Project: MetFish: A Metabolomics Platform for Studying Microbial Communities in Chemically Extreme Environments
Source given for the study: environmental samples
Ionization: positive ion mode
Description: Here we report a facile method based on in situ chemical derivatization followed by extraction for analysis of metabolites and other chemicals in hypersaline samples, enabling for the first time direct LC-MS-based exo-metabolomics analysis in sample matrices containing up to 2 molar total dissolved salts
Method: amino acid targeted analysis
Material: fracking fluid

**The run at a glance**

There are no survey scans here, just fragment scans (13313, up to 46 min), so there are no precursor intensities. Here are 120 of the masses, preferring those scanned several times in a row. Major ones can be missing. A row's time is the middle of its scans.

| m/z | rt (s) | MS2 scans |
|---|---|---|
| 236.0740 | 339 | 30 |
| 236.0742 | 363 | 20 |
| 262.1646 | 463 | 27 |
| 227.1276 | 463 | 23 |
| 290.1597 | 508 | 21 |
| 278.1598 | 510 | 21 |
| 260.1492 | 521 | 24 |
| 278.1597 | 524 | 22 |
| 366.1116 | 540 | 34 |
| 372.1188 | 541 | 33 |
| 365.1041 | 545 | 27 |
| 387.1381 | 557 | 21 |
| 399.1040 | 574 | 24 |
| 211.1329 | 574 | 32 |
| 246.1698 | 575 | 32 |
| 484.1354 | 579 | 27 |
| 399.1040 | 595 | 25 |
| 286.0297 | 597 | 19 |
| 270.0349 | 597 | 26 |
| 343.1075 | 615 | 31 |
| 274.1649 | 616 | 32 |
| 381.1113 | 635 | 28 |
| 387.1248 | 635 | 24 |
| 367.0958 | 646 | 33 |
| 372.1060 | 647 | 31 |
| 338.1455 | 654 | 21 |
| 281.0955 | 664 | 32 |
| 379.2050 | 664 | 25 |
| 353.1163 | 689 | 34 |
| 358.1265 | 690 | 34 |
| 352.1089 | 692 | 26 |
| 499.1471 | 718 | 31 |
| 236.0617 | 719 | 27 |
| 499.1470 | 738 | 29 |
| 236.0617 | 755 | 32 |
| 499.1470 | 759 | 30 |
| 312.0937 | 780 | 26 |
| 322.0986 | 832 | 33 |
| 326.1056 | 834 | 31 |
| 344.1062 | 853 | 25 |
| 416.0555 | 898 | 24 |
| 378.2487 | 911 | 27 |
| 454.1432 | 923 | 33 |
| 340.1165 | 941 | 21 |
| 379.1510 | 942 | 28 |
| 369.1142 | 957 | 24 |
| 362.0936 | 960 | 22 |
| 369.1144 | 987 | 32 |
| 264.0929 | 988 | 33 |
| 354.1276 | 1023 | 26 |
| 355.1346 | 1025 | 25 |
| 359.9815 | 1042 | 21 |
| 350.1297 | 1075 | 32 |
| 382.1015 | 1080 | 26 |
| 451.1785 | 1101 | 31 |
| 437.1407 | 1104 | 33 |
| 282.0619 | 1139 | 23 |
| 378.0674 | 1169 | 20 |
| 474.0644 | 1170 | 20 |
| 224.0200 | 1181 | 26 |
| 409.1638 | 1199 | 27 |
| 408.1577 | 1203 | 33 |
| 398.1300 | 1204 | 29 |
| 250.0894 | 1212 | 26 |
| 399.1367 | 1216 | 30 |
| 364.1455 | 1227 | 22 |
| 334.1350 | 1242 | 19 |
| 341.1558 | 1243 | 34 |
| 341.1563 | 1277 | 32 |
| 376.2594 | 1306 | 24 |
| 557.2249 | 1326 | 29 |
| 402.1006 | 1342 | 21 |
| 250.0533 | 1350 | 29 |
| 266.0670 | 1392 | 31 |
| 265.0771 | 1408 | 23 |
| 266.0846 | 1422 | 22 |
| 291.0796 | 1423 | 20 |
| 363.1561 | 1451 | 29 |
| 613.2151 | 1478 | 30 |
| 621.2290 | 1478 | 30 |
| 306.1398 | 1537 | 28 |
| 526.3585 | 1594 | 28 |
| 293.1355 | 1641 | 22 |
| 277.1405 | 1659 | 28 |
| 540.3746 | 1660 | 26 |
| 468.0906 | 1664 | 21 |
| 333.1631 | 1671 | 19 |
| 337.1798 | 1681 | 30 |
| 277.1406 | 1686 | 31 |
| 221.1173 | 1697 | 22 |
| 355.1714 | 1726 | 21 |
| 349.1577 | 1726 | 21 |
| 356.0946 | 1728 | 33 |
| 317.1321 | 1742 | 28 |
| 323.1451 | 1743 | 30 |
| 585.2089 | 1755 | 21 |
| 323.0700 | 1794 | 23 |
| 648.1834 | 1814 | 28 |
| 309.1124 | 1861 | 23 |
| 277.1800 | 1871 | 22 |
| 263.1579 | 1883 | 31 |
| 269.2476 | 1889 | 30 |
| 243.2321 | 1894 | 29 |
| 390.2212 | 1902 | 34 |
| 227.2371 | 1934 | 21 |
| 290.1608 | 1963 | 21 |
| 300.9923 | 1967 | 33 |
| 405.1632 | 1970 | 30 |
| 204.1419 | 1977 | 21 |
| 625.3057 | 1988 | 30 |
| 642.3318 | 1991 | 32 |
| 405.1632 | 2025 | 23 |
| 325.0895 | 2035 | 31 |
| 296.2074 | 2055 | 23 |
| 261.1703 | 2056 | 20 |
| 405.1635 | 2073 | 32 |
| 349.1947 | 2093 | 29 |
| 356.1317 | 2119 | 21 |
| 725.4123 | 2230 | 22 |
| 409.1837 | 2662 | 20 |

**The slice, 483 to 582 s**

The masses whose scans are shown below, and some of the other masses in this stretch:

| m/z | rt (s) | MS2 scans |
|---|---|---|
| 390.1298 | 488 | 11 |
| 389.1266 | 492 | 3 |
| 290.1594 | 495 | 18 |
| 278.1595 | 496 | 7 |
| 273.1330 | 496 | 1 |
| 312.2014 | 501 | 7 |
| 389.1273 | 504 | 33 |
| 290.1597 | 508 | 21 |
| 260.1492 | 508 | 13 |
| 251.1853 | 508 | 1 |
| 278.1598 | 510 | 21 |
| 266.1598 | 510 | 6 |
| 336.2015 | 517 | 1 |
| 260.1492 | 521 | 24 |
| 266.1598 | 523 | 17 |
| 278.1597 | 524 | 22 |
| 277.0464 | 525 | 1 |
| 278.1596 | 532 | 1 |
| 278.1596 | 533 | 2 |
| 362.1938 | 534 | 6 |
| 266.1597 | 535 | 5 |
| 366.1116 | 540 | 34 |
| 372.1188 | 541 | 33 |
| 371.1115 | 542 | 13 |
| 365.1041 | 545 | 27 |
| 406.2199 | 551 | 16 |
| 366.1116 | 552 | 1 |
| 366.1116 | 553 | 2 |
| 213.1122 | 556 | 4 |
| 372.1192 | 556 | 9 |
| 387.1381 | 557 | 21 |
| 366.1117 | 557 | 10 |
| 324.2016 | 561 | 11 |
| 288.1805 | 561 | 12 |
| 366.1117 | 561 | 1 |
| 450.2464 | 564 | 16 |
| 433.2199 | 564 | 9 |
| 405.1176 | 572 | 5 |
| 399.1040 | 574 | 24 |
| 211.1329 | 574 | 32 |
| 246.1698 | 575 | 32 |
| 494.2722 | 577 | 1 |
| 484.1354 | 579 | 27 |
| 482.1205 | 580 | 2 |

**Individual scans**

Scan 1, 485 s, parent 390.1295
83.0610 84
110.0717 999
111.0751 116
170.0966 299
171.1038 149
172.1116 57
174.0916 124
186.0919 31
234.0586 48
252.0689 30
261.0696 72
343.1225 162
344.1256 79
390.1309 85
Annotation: Ranked ion formulas (unconfirmed): C18H20N3O7+ 0.79. If right, neutral C18H19N3O7, [M+H]+. If C18H20N3O7+: fragment formulas: 174.0916 C11H12NO+, 110.0717 C5H8N3+, 83.0610 C4H7N2+. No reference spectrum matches.

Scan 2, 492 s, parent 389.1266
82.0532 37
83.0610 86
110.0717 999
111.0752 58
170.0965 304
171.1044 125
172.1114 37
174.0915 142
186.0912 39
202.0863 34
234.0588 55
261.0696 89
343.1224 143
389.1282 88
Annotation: [M+H]+ of C18H20N4O4S, probably CN(C)c1cccc2c(S(=O)(=O)NC(Cc3cnc[nH]3)C(=O)O)cccc12. Class: Naphthalenes.
Possible structures for C18H20N4O4S [M+H]+ (probability): CN(C)c1cccc2c(S(=O)(=O)NC(Cc3cnc[nH]3)C(=O)O)cccc12 72%; none of these 28%
Peak formulas, by exact mass: 83.0610: C4H7N2+; 110.0717: C5H8N3+ histidine immonium; 174.0915: C11H12NO+; 234.0588: C12H12NO2S+; 261.0696: C13H13N2O2S+; 389.1282: C18H21N4O4S+ precursor

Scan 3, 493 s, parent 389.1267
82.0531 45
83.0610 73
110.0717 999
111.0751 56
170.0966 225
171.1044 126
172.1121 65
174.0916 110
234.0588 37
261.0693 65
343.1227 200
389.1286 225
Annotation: [M+H]+ of C18H20N4O4S, probably CN(C)c1cccc2c(S(=O)(=O)NC(Cc3cnc[nH]3)C(=O)O)cccc12. Class: Naphthalenes.
Possible structures for C18H20N4O4S [M+H]+ (probability): CN(C)c1cccc2c(S(=O)(=O)NC(Cc3cnc[nH]3)C(=O)O)cccc12 72%; none of these 28%
Peak formulas, by exact mass: 83.0610: C4H7N2+; 110.0717: C5H8N3+ histidine immonium; 172.1121: C12H14N+; 174.0916: C11H12NO+; 261.0693: C13H13N2O2S+; 343.1227: C17H19N4O2S+; 389.1286: C18H21N4O4S+ precursor

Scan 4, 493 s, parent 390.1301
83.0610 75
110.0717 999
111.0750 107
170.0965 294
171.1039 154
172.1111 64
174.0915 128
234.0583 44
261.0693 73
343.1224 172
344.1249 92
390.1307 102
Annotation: Best ion formula, uncertain: C18H21N4O4S+. The selected precursor is its M+1 isotope peak.

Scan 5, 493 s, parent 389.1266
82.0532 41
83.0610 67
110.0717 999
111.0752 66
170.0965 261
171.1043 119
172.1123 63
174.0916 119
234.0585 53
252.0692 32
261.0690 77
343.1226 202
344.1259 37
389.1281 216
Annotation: [M+H]+ of C18H20N4O4S, probably CN(C)c1cccc2c(S(=O)(=O)NC(Cc3cnc[nH]3)C(=O)O)cccc12. Class: Naphthalenes.
Possible structures for C18H20N4O4S [M+H]+ (probability): CN(C)c1cccc2c(S(=O)(=O)NC(Cc3cnc[nH]3)C(=O)O)cccc12 72%; none of these 28%
Peak formulas, by exact mass: 83.0610: C4H7N2+; 110.0717: C5H8N3+ histidine immonium; 172.1123: C12H14N+; 174.0916: C11H12NO+; 234.0585: C12H12NO2S+; 389.1281: C18H21N4O4S+ precursor

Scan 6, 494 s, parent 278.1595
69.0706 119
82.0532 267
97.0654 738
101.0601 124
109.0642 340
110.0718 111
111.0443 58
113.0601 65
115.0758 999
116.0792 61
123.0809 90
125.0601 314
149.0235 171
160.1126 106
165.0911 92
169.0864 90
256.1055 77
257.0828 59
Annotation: C12H24NO6+; most likely C12H20O6 as [M+NH4]+. No structure assigned. A better scan would help confirm this.
Peak formulas, by exact mass: 69.0706: C5H9+; 97.0654: C6H9O+; 101.0601: C5H9O2+; 111.0443: C6H7O2+; 113.0601: C6H9O2+; 115.0758: C6H11O2+; 123.0809: C8H11O+; 125.0601: C7H9O2+; 149.0235: C8H5O3+; 160.1126: C11H14N+; 165.0911: C10H13O2+; 169.0864: C9H13O3+

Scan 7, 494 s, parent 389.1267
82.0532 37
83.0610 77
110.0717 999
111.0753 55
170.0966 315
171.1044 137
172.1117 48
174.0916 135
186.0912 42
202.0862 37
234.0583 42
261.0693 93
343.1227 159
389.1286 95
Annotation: [M+H]+ of C18H20N4O4S, probably CN(C)c1cccc2c(S(=O)(=O)NC(Cc3cnc[nH]3)C(=O)O)cccc12. Class: Naphthalenes.
Possible structures for C18H20N4O4S [M+H]+ (probability): CN(C)c1cccc2c(S(=O)(=O)NC(Cc3cnc[nH]3)C(=O)O)cccc12 72%; none of these 28%
Peak formulas, by exact mass: 83.0610: C4H7N2+; 110.0717: C5H8N3+ histidine immonium; 174.0916: C11H12NO+; 186.0912: C12H12NO+; 261.0693: C13H13N2O2S+; 389.1286: C18H21N4O4S+ precursor

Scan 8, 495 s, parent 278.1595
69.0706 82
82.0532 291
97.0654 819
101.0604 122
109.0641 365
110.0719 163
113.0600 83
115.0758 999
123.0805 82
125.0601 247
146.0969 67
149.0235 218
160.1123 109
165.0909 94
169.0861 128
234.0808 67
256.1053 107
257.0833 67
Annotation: C12H24NO6+; most likely C12H20O6 as [M+NH4]+. No structure assigned. A better scan would help confirm this.
Peak formulas, by exact mass: 69.0706: C5H9+; 97.0654: C6H9O+; 101.0604: C5H9O2+; 113.0600: C6H9O2+; 115.0758: C6H11O2+; 123.0805: C8H11O+; 125.0601: C7H9O2+; 149.0235: C8H5O3+; 160.1123: C11H14N+; 165.0909: C10H13O2+; 169.0861: C9H13O3+

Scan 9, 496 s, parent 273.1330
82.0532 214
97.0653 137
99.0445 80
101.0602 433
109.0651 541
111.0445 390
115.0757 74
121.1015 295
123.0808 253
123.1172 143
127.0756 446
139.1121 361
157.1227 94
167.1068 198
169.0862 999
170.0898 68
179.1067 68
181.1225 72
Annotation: C13H21O6+; most likely C13H20O6 as [M+H]+. No structure assigned.
Peak formulas, by exact mass: 97.0653: C6H9O+; 99.0445: C5H7O2+; 101.0602: C5H9O2+; 109.0651: C7H9O+; 111.0445: C6H7O2+; 115.0757: C6H11O2+; 121.1015: C9H13+; 123.0808: C8H11O+; 123.1172: C9H15+; 127.0756: C7H11O2+; 139.1121: C9H15O+; 157.1227: C9H17O2+; 167.1068: C10H15O2+; 169.0862: C9H13O3+; 179.1067: C11H15O2+; 181.1225: C11H17O2+

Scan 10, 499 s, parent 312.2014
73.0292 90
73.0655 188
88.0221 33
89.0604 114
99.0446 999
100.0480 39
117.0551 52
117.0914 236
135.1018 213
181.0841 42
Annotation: By mass alone: 135.1018 C6H15O3+, 117.0914 C6H13O2+, 99.0446 C5H7O2+, 89.0604 C4H9O2+, 73.0655 C4H9O+, 73.0292 C3H5O2+. Ranked ion formulas (unconfirmed): C13H30NO7+ 0.24. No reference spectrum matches.

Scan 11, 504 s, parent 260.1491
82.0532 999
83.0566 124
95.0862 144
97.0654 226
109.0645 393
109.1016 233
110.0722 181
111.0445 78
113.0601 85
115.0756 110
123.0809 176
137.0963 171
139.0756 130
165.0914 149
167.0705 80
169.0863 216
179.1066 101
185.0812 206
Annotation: C12H22NO5+; most likely C12H18O5 as [M+NH4]+. No structure assigned.
Peak formulas, by exact mass: 95.0862: C7H11+; 97.0654: C6H9O+; 109.0645: C7H9O+; 109.1016: C8H13+; 111.0445: C6H7O2+; 113.0601: C6H9O2+; 115.0756: C6H11O2+; 123.0809: C8H11O+; 137.0963: C9H13O+; 139.0756: C8H11O2+; 165.0914: C10H13O2+; 167.0705: C9H11O3+; 169.0863: C9H13O3+; 179.1066: C11H15O2+; 185.0812: C9H13O4+

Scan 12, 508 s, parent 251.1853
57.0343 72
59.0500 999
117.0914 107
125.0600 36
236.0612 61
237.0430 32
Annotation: [M+H]+ of C12H26O5; best candidate, uncertain: Tetrapropylene glycol, CC(O)COC(C)COC(C)COC(C)CO. Class: Organooxygen compounds.
Possible structures for C12H26O5 [M+H]+ (probability): Tetrapropylene glycol, CC(O)COC(C)COC(C)COC(C)CO 51%; CC(O)COCC(C)OC(C)COCC(C)O 7%; 1-[2-[2-(2-hydroxypropoxy)propoxy]propoxy]propan-2-ol, CC(O)COCC(C)OCC(C)OCC(C)O 6%; 3-[3-[3-(3-hydroxypropoxy)propoxy]propoxy]propan-1-ol, OCCCOCCCOCCCOCCCO 4%; none of these 32%
Peak formulas, by exact mass: 57.0343: C3H5O+; 59.0500: C3H7O+; 117.0914: C6H13O2+

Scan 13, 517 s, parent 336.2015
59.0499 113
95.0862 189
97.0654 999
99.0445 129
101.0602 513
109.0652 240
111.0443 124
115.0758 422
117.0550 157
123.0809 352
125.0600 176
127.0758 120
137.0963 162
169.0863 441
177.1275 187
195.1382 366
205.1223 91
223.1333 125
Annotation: C15H30NO7+; most likely C15H26O7 as [M+NH4]+. No structure assigned.
Peak formulas, by exact mass: 59.0499: C3H7O+; 95.0862: C7H11+; 97.0654: C6H9O+; 99.0445: C5H7O2+; 101.0602: C5H9O2+; 109.0652: C7H9O+; 111.0443: C6H7O2+; 115.0758: C6H11O2+; 117.0550: C5H9O3+; 123.0809: C8H11O+; 125.0600: C7H9O2+; 127.0758: C7H11O2+; 137.0963: C9H13O+; 169.0863: C9H13O3+; 177.1275: C12H17O+; 195.1382: C12H19O2+; 205.1223: C13H17O2+; 223.1333: C13H19O3+

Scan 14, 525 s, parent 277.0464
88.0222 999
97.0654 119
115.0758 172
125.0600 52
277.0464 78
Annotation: Best ion formula, uncertain: C13H13N2OS2+. This ion alone may not settle the call.
Peak formulas, by exact mass: 88.0222: C3H6NS+; 97.0654: C6H9O+; 277.0464: C13H13N2OS2+ precursor

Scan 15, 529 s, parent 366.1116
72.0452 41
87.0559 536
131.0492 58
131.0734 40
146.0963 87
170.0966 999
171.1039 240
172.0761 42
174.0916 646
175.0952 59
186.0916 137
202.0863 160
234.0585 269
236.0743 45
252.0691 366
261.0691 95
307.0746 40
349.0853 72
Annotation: Likely calcium adduct ion: CaC12H25N3O5Cl+.

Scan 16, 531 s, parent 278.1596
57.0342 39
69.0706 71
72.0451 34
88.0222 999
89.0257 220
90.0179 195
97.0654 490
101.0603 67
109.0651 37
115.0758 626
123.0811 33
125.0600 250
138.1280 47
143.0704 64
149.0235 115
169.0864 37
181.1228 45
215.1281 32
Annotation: C12H24NO6+; most likely C12H20O6 as [M+NH4]+. No structure assigned.
Peak formulas, by exact mass: 69.0706: C5H9+; 97.0654: C6H9O+; 101.0603: C5H9O2+; 115.0758: C6H11O2+; 125.0600: C7H9O2+; 143.0704: C7H11O3+; 149.0235: C8H5O3+; 181.1228: C11H17O2+

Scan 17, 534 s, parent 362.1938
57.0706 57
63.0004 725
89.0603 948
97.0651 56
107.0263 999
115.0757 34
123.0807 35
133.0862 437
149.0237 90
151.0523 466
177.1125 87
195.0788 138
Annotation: [M+NH4]+ of C14H29ClO7; best candidate, uncertain: OCCOCCOCCOCCOCCOCCOCCCl. Class: Organooxygen compounds.
Possible structures for C14H29ClO7 [M+NH4]+ (probability): OCCOCCOCCOCCOCCOCCOCCCl 59%; none of these 41%
Peak formulas, by exact mass: 57.0706: C4H9+; 63.0004: C2H4Cl+; 89.0603: C4H9O2+; 97.0651: C6H9O+; 107.0263: C4H8ClO+; 133.0862: C6H13O3+; 151.0523: C6H12ClO2+; 177.1125: C8H17O4+; 195.0788: C8H16ClO3+

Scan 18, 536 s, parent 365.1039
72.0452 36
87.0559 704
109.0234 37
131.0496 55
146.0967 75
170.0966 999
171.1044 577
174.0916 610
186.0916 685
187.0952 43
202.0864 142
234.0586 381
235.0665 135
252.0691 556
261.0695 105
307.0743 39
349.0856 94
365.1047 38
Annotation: By mass alone: 146.0967 C10H12N+, 87.0559 C3H7N2O+. Ranked ion formulas (unconfirmed): C14H17N6O4S+ 0.10. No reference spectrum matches.

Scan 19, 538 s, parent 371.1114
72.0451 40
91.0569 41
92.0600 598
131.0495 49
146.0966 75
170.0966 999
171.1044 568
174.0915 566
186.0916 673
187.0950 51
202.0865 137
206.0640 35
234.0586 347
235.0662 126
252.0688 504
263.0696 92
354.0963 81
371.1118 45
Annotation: By mass alone: 146.0966 C10H12N+. No confident formula. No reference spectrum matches.

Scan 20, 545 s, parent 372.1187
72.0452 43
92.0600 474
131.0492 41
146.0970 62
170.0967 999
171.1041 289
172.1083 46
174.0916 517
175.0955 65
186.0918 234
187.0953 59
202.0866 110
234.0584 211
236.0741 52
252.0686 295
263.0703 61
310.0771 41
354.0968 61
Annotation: By mass alone: 174.0916 C11H12NO+, 146.0970 C10H12N+. No confident formula. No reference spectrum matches.

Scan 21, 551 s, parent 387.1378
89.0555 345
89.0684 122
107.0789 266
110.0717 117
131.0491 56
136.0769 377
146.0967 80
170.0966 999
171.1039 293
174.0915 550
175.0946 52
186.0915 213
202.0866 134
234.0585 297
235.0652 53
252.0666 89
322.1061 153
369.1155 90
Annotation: By mass alone: 146.0967 C10H12N+, 110.0717 C5H8N3+. No confident formula. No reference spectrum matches.

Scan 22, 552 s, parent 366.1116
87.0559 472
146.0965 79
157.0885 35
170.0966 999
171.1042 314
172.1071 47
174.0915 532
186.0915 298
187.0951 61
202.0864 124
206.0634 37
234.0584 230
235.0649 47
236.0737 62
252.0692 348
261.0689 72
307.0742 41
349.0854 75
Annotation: Likely calcium adduct ion: CaC12H25N3O5Cl+.

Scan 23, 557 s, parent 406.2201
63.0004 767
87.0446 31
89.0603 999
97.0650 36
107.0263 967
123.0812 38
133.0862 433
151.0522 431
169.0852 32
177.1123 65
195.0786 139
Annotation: [M+NH4]+ of C16H33ClO8, probably OCCOCCOCCOCCOCCOCCOCCOCCCl.
Possible structures for C16H33ClO8 [M+NH4]+ (probability): OCCOCCOCCOCCOCCOCCOCCOCCCl 74%; none of these 26%
Peak formulas, by exact mass: 63.0004: C2H4Cl+; 89.0603: C4H9O2+; 107.0263: C4H8ClO+; 133.0862: C6H13O3+; 151.0522: C6H12ClO2+; 177.1123: C8H17O4+; 195.0786: C8H16ClO3+

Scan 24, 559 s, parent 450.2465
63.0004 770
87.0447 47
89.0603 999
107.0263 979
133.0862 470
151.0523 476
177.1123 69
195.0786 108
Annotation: [M+NH4]+ of C18H37ClO9; best candidate, uncertain: OCCOCCOCCOCCOCCOCCOCCOCCOCCCl.
Possible structures for C18H37ClO9 [M+NH4]+ (probability): OCCOCCOCCOCCOCCOCCOCCOCCOCCCl 67%; none of these 33%
Peak formulas, by exact mass: 63.0004: C2H4Cl+; 87.0447: C4H7O2+; 89.0603: C4H9O2+; 107.0263: C4H8ClO+; 133.0862: C6H13O3+; 151.0523: C6H12ClO2+; 177.1123: C8H17O4+; 195.0786: C8H16ClO3+

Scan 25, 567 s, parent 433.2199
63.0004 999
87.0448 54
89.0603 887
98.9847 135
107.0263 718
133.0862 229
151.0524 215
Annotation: Elutes with scan 24, and together they fit one molecule, C18H37ClO9, as [M+NH4]+ there and [M+H]+ here. The ion is then C18H38ClO9+.
Possible structures for C18H37ClO9 [M+H]+ (probability): OCCOCCOCCOCCOCCOCCOCCOCCOCCCl 46%; none of these 54%
Peak formulas, by exact mass: 63.0004: C2H4Cl+; 87.0448: C4H7O2+; 89.0603: C4H9O2+; 98.9847: CH4ClO3+; 107.0263: C4H8ClO+; 133.0862: C6H13O3+; 151.0524: C6H12ClO2+

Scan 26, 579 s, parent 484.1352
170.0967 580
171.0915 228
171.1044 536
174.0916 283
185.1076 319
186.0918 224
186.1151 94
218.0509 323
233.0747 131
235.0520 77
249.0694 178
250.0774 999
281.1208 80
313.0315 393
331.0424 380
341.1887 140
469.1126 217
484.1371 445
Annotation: [M+H]+ of C24H25N3O4S2; best candidate, uncertain: CN(C)c1cccc2c(S(=O)(=O)NS(=O)(=O)c3cccc4c(N(C)C)cccc34)cccc12.
Possible structures for C24H25N3O4S2 [M+H]+ (probability): CN(C)c1cccc2c(S(=O)(=O)NS(=O)(=O)c3cccc4c(N(C)C)cccc34)cccc12 56%; none of these 44%
Peak formulas, by exact mass: 174.0916: C11H12NO+; 185.1076: C12H13N2+; 186.0918: C12H12NO+; 218.0509: C11H10N2OS+•; 233.0747: C12H13N2OS+; 249.0694: C12H13N2O2S+; 250.0774: C12H14N2O2S+•; 313.0315: C12H13N2O4S2+; 484.1371: C24H26N3O4S2+ precursor

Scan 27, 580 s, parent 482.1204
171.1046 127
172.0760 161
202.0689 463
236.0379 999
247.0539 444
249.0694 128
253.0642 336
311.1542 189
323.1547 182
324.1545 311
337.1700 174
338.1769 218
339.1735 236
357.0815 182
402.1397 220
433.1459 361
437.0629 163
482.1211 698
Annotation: C24H24N3O4S2+; most likely C24H23N3O4S2 as [M+H]+. No structure assigned.
Peak formulas, by exact mass: 172.0760: C11H10NO+; 202.0689: C12H12NS+; 247.0539: C12H11N2O2S+; 249.0694: C12H13N2O2S+; 323.1547: C23H19N2+; 339.1735: C23H21N3+•; 357.0815: C14H19N3O4S2+•; 433.1459: C24H23N3O3S+•; 437.0629: C22H17N2O4S2+; 482.1211: C24H24N3O4S2+ precursor

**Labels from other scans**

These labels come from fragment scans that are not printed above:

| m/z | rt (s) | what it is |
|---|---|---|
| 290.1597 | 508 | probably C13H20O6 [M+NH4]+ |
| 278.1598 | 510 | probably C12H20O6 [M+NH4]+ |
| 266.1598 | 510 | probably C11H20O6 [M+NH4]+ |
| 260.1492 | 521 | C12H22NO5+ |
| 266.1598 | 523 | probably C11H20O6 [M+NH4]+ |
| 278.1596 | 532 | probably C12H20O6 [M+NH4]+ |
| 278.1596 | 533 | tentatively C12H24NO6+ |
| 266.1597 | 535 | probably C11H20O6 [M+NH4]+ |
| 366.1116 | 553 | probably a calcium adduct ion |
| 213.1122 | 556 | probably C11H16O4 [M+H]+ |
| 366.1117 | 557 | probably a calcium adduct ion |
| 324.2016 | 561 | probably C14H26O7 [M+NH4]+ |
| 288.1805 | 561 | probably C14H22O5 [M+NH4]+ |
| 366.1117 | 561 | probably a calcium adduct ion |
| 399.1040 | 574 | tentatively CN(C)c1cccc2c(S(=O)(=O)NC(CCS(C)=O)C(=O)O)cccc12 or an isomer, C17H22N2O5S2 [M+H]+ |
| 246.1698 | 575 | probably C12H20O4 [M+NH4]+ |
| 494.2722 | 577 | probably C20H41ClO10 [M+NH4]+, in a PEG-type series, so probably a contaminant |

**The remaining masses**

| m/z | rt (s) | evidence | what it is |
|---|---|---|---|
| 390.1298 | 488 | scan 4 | perhaps an isotope peak of C18H21N4O4S+ |
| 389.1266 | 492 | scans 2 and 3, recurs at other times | likely CN(C)c1cccc2c(S(=O)(=O)NC(Cc3cnc[nH]3)C(=O)O)cccc12, C18H20N4O4S [M+H]+ (perhaps background, or a peak's tail) |
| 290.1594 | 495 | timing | probably [M+NH4]+ of the molecule that gives 273.1330 (C13H20O6) |
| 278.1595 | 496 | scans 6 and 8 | probably C12H20O6 [M+NH4]+ |
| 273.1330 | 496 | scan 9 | probably C13H20O6 [M+H]+ |
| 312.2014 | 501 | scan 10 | not assigned |
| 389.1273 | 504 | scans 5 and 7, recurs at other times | likely CN(C)c1cccc2c(S(=O)(=O)NC(Cc3cnc[nH]3)C(=O)O)cccc12, C18H20N4O4S [M+H]+ (perhaps background, or a peak's tail) |
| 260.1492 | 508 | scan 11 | probably C12H18O5 [M+NH4]+ |
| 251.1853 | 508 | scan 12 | tentatively Tetrapropylene glycol, C12H26O5 [M+H]+, usually a lab contaminant |
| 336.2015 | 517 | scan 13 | probably C15H26O7 [M+NH4]+ |
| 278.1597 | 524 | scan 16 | probably C12H20O6 [M+NH4]+ |
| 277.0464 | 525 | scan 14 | tentatively C13H13N2OS2+ |
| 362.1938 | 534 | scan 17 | tentatively OCCOCCOCCOCCOCCOCCOCCCl, C14H29ClO7 [M+NH4]+, usually a lab contaminant |
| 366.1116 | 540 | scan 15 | probably a calcium adduct ion |
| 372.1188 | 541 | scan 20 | not assigned |
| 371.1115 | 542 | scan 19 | not assigned |
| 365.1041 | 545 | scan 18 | not assigned |
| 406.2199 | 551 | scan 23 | likely OCCOCCOCCOCCOCCOCCOCCOCCCl, C16H33ClO8 [M+NH4]+, usually a lab contaminant |
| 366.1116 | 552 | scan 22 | probably a calcium adduct ion |
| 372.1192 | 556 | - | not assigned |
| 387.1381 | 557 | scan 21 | not assigned |
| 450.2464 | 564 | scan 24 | tentatively OCCOCCOCCOCCOCCOCCOCCOCCOCCCl, C18H37ClO9 [M+NH4]+, usually a lab contaminant |
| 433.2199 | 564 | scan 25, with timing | probably [M+H]+ of the molecule that gives 450.2464 (tentatively OCCOCCOCCOCCOCCOCCOCCOCCOCCCl), usually a lab contaminant |
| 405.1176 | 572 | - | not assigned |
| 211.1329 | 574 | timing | probably [M+H-H2O]+ of the molecule that gives 246.1698 (C12H20O4) |
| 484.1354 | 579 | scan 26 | tentatively CN(C)c1cccc2c(S(=O)(=O)NS(=O)(=O)c3cccc4c(N(C)C)cccc34)cccc12, C24H25N3O4S2 [M+H]+ |
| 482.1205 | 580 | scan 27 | probably C24H23N3O4S2 [M+H]+ |

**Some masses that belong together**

- At 496 s, 2 masses probably come from one molecule, C13H20O6: 273.1330 [M+H]+ and 290.1594 [M+NH4]+.
- At 564 s, 2 masses probably come from one molecule, tentatively OCCOCCOCCOCCOCCOCCOCCOCCOCCCl (C18H37ClO9), usually a lab contaminant: 450.2464 [M+NH4]+ and 433.2199 [M+H]+.
- At 575 s, 2 masses probably come from one molecule, C12H20O4: 246.1698 [M+NH4]+ and 211.1329 [M+H-H2O]+.